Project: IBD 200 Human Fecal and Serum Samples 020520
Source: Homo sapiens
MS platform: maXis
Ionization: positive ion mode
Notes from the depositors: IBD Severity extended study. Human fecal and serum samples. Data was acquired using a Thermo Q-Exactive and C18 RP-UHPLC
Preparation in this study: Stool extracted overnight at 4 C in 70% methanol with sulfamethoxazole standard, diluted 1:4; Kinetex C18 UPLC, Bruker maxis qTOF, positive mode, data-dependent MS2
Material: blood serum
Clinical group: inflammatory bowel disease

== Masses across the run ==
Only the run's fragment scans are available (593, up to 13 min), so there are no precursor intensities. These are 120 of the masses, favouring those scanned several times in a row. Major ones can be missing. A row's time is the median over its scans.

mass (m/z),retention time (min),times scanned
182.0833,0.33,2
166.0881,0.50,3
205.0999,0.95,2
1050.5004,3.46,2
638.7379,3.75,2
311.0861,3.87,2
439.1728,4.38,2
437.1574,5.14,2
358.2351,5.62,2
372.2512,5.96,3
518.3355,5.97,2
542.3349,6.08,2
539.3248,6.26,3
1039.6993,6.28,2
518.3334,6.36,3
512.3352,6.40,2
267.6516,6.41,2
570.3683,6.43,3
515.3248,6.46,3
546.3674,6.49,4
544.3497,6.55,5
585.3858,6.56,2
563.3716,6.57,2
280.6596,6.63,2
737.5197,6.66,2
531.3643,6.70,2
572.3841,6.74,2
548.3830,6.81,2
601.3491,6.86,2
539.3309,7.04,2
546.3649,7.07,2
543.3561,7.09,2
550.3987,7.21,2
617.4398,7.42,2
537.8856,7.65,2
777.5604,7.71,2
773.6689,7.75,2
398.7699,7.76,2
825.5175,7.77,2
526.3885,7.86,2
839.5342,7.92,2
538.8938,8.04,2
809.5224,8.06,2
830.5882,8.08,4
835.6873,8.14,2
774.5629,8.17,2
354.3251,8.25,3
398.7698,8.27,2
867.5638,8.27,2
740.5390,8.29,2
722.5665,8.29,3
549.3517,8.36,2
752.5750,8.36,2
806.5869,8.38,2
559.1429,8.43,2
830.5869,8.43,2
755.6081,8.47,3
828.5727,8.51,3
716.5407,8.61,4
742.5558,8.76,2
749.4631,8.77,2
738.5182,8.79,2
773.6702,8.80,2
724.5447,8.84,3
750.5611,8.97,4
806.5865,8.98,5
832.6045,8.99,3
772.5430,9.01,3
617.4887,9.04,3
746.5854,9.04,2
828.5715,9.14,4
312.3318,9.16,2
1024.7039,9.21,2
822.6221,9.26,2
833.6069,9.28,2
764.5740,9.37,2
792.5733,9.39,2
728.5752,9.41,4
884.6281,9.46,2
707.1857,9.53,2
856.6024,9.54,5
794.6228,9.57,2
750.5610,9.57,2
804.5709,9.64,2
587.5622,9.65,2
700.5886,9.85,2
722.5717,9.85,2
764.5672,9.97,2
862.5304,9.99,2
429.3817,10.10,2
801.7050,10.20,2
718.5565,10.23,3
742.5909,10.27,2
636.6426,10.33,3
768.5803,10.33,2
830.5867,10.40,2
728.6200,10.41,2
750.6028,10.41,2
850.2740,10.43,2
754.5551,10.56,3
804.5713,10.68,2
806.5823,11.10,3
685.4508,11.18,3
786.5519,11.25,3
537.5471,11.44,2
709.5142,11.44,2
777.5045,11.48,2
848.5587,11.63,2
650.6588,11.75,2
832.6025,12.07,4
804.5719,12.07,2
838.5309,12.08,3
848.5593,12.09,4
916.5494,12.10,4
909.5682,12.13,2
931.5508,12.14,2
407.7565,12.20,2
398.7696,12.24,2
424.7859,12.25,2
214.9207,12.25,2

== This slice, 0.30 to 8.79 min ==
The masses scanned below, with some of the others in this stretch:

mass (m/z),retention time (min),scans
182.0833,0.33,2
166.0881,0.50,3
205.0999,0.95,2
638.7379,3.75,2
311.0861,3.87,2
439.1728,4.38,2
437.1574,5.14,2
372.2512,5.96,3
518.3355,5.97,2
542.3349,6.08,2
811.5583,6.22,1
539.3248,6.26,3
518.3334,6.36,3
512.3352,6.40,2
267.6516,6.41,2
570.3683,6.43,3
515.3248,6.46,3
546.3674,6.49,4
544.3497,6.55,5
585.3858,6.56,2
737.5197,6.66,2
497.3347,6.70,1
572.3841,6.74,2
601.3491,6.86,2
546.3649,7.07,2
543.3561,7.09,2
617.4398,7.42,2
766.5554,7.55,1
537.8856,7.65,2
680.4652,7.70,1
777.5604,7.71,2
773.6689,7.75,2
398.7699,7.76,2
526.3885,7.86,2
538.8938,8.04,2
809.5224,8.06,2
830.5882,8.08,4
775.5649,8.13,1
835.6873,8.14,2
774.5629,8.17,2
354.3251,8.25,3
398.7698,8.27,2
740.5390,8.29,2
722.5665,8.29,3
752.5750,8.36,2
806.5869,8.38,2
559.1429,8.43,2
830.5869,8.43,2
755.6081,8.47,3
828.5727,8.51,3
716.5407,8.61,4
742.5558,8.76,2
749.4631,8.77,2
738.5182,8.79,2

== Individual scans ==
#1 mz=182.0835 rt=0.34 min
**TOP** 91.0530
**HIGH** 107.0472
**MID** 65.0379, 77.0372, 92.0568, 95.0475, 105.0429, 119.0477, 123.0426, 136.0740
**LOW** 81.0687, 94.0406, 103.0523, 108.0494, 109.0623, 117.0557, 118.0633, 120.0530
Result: Tentatively Tyrosine, NC(Cc1ccc(O)cc1)C(=O)O (C9H11NO3, [M+H]+). (p = 0.63).
Structure candidates for C9H11NO3 [M+H]+, most likely first: 0.63 Tyrosine, NC(Cc1ccc(O)cc1)C(=O)O; 0.37 other
Fragment ions: m/z 136.0740 C8H10NO+ (loss of CH2O2); m/z 123.0426 C7H7O2+ (loss of C2H5NO); m/z 119.0477 C8H7O+ (loss of CH5NO2); m/z 118.0633 C8H8N+ (loss of CH2O2 + H2O); m/z 107.0472 C7H7O+ (loss of C2H5NO2); m/z 95.0475 C6H7O+ (loss of C3H5NO2); m/z 91.0530 C7H7+ (loss of C2H5NO3); m/z 77.0372 C6H5+; m/z 65.0379 C5H5+

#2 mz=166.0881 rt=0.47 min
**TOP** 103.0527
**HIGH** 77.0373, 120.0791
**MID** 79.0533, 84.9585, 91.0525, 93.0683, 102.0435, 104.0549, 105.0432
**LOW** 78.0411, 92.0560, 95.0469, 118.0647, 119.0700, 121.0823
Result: Tentatively Phenylalanine, NC(Cc1ccccc1)C(=O)O (C9H11NO2, [M+H]+). (p = 0.67).
Structure candidates for C9H11NO2 [M+H]+, most likely first: 0.67 Phenylalanine, NC(Cc1ccccc1)C(=O)O; 0.33 other
Fragment ions: m/z 120.0791 C8H10N+ (loss of CH2O2); m/z 118.0647 C8H8N+ (loss of CH4O2); m/z 103.0527 C8H7+ (loss of CH5NO2); m/z 93.0683 C7H9+ (loss of C2H3NO2); m/z 91.0525 C7H7+ (loss of C2H5NO2); m/z 79.0533 C6H7+ (loss of C3H5NO2); m/z 77.0373 C6H5+ (loss of C3H7NO2)

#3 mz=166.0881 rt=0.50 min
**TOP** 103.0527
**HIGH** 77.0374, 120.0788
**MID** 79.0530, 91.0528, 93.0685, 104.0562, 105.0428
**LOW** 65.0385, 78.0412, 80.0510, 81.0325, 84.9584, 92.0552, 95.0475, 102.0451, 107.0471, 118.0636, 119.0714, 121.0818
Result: Tentatively Phenylalanine, NC(Cc1ccccc1)C(=O)O (C9H11NO2, [M+H]+). (p = 0.68).
Structure candidates for C9H11NO2 [M+H]+, most likely first: 0.68 Phenylalanine, NC(Cc1ccccc1)C(=O)O; 0.32 other
Fragment ions: m/z 120.0788 C8H10N+ (loss of CH2O2); m/z 103.0527 C8H7+ (loss of CH5NO2); m/z 95.0475 C6H7O+ (loss of C3H5NO); m/z 93.0685 C7H9+ (loss of C2H3NO2); m/z 91.0528 C7H7+ (loss of C2H5NO2); m/z 79.0530 C6H7+ (loss of C3H5NO2); m/z 77.0374 C6H5+ (loss of C3H7NO2)

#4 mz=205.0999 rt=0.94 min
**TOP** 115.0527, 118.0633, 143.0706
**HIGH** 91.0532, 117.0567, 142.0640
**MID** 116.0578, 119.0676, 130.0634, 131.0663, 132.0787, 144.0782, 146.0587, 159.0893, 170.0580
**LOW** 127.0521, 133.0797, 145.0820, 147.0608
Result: Tentatively Tryptophan, NC(Cc1c[nH]c2ccccc12)C(=O)O (C11H12N2O2, [M+H]+). (p = 0.51).
Structure candidates for C11H12N2O2 [M+H]+, most likely first: 0.51 Tryptophan, NC(Cc1c[nH]c2ccccc12)C(=O)O; 0.49 other
Fragment ions: m/z 170.0580 C11H8NO+ (loss of H2O + NH3); m/z 146.0587 C9H8NO+ (loss of C2H5NO); m/z 142.0640 C10H8N+ (loss of CH5NO2); m/z 130.0634 C9H8N+ (loss of C2H5NO2); m/z 118.0633 C8H8N+ (loss of C3H5NO2); m/z 115.0527 C9H7+ (loss of C2H6N2O2); m/z 91.0532 C7H7+

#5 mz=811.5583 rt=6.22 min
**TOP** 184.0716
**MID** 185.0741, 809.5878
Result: Best ion formula, uncertain: C44H80N2O9P+. (p = 0.54)

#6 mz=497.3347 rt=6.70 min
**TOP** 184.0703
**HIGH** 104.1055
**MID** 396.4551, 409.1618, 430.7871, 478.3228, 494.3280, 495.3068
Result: Best ion formula, uncertain: C23H50N2O7P+. Another ion of the same compound would help confirm this.

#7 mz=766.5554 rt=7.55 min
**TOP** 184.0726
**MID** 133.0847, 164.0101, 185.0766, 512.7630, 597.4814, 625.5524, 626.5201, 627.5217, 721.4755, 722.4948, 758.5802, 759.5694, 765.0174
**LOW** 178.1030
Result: Best ion formula, uncertain: C40H81NO10P+. This scan alone may not settle the call. (p = 0.67).
Fragment ions: m/z 722.4948 C37H73NO10P+ (loss of C3H8); m/z 627.5217 C37H71O7+; m/z 626.5201 C37H73NO4P+; m/z 164.0101 C4H7NO4P+

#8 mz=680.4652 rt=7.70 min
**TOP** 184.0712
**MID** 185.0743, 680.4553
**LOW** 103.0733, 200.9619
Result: Probably LPC 30:6, C38H66NO7P, as [M+H]+. (p = 0.82)

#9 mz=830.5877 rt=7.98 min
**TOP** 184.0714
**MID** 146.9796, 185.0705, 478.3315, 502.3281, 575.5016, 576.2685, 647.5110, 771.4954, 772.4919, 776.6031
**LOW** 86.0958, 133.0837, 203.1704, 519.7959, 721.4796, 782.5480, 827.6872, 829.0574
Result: Best ion formula, uncertain: C45H85NO10P+.
Fragment ions: m/z 575.5016 C37H67O4+; m/z 502.3281 C26H49NO6P+; m/z 86.0958 C5H12N+

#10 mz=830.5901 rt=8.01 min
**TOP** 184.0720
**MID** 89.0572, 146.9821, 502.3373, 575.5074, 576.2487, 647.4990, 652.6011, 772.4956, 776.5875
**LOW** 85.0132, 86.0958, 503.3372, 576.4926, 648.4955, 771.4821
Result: Best ion formula, uncertain: C45H85NO10P+.
Fragment ions: m/z 776.5875 C42H83NO9P+ (loss of C3H2O); m/z 575.5074 C37H67O4+

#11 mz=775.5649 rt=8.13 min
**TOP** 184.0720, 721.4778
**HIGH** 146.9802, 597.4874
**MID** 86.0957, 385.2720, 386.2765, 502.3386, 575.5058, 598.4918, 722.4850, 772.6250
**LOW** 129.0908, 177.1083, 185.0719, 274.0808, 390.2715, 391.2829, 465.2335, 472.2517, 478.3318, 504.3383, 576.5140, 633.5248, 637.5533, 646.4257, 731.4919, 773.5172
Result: A weak lead: PC 34:2;O, C42H80NO9P, [M+H]+. What was isolated is the M+1 isotope of that ion. (p = 0.67)

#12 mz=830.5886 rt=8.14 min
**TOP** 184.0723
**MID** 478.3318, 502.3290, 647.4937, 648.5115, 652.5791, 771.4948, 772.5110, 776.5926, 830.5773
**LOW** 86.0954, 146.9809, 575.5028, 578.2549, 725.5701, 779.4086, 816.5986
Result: Best ion formula, uncertain: C45H85NO10P+.
Fragment ions: m/z 772.5110 C41H75NO10P+ (loss of C4H10); m/z 575.5028 C37H67O4+; m/z 502.3290 C26H49NO6P+; m/z 86.0954 C5H12N+

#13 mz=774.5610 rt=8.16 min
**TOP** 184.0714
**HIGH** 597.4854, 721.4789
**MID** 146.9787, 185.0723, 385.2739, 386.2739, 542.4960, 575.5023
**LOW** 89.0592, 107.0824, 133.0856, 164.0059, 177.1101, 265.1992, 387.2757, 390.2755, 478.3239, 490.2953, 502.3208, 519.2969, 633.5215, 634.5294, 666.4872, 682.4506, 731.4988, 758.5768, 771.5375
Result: Likely formula C42H80NO9P ([M+H]+, ion C42H81NO9P+). This scan alone may not settle the call. (p = 0.70).
Fragment ions: m/z 575.5023 C37H67O4+; m/z 542.4960 C36H64NO2+

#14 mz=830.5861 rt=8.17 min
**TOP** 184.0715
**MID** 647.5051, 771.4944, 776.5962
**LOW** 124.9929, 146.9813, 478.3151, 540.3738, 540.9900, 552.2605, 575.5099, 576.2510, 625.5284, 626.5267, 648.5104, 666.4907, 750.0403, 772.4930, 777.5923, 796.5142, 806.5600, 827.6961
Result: Best ion formula, uncertain: C45H85NO10P+.

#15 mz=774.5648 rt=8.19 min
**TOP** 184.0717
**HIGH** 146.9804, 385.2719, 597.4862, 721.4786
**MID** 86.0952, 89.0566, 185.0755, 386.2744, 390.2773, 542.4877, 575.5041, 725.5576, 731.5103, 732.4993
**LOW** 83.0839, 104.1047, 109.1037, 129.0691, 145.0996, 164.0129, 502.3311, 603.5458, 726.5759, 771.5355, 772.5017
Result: Likely formula C42H80NO9P ([M+H]+, ion C42H81NO9P+). This scan alone may not settle the call. (p = 0.73).
Fragment ions: m/z 603.5458 C36H76O4P+; m/z 575.5041 C37H67O4+; m/z 542.4877 C36H64NO2+; m/z 145.0996 C11H13+; m/z 129.0691 C10H9+; m/z 86.0952 C5H12N+; m/z 83.0839 C6H11+

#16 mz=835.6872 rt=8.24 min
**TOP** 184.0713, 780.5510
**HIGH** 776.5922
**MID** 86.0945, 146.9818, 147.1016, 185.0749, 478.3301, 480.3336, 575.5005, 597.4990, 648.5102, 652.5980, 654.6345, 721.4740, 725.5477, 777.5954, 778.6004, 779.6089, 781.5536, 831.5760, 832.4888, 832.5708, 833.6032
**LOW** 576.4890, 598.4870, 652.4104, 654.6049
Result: Best ion formula, uncertain: C46H96N2O8P+.

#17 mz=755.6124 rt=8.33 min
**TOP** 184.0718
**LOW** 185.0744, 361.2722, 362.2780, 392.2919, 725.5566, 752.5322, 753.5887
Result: Probably SM 38:3;O2, C43H83N2O6P, as [M+H]+. This scan alone may not settle the call. (p = 0.76)

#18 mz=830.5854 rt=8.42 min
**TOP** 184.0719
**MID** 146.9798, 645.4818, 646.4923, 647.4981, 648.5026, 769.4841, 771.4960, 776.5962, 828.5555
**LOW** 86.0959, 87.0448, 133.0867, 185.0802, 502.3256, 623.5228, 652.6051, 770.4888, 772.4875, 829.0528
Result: Best ion formula, uncertain: C45H85NO10P+.
Fragment ions: m/z 645.4818 C36H70O7P+

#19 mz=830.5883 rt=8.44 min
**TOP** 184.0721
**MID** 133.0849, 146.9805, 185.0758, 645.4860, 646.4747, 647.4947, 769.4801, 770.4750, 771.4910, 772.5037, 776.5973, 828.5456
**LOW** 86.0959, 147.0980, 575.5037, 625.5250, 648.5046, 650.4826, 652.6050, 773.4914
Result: Best ion formula, uncertain: C45H85NO10P+.
Fragment ions: m/z 772.5037 C41H75NO10P+ (loss of C4H10); m/z 652.6050 C44H78NO2+; m/z 646.4747 C35H69NO7P+; m/z 575.5037 C37H67O4+

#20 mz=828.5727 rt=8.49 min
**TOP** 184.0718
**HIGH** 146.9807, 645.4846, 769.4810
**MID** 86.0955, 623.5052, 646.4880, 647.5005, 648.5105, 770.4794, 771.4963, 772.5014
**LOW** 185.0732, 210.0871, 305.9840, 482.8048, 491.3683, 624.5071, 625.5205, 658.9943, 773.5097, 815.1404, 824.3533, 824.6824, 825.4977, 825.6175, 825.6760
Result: Best ion formula, uncertain: C45H83NO10P+. (p = 0.51).
Fragment ions: m/z 648.5105 C39H71NO4P+; m/z 86.0955 C5H12N+

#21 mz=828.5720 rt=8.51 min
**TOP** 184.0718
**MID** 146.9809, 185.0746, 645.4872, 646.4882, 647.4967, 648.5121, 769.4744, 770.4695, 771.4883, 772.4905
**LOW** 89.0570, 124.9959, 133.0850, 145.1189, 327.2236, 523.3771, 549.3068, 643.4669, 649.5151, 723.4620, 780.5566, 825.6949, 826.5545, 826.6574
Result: Best ion formula, uncertain: C45H83NO10P+. (p = 0.51).
Fragment ions: m/z 648.5121 C39H71NO4P+

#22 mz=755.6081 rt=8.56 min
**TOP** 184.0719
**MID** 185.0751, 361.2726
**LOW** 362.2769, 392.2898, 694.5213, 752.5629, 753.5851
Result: Probably SM 38:3;O2, C43H83N2O6P, as [M+H]+. This scan alone may not settle the call. (p = 0.87)

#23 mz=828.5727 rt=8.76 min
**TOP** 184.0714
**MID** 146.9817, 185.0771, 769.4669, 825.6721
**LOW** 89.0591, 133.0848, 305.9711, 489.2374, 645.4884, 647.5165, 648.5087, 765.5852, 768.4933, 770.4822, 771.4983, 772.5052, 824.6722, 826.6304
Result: Best ion formula, uncertain: C45H83NO10P+. (p = 0.53)

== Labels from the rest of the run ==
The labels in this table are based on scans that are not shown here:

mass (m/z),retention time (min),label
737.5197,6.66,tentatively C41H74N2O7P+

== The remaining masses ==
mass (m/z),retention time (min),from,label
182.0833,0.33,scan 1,"tentatively Tyrosine, C9H11NO3 [M+H]+"
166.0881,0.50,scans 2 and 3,"tentatively Phenylalanine, C9H11NO2 [M+H]+"
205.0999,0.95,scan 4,"tentatively Tryptophan, C11H12N2O2 [M+H]+"
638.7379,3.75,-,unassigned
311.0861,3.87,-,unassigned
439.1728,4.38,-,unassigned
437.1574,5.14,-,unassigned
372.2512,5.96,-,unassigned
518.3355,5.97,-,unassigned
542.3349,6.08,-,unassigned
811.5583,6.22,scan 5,tentatively C44H80N2O9P+
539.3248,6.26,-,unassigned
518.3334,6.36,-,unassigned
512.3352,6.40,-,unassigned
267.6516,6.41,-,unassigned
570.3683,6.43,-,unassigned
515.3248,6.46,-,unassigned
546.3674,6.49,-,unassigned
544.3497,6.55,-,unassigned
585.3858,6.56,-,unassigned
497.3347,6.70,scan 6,tentatively C23H50N2O7P+
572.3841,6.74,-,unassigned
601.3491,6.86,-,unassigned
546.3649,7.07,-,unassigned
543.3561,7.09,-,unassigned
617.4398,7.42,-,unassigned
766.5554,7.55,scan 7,tentatively C40H81NO10P+
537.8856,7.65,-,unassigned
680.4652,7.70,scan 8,"likely LPC 30:6, C38H66NO7P [M+H]+"
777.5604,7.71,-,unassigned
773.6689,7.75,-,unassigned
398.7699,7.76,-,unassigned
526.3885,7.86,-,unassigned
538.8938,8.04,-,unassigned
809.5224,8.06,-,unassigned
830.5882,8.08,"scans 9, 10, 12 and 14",tentatively C45H85NO10P+
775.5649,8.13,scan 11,perhaps an isotope peak of C42H81NO9P+
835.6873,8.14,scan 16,tentatively C46H96N2O8P+
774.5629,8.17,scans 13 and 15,probably C42H80NO9P [M+H]+
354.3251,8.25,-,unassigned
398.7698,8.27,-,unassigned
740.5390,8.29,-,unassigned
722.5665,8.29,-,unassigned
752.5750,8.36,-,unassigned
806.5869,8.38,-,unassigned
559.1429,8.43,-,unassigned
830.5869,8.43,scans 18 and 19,tentatively C45H85NO10P+
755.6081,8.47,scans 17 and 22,"likely SM 38:3;O2, C43H83N2O6P [M+H]+"
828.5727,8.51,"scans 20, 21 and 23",tentatively C45H83NO10P+
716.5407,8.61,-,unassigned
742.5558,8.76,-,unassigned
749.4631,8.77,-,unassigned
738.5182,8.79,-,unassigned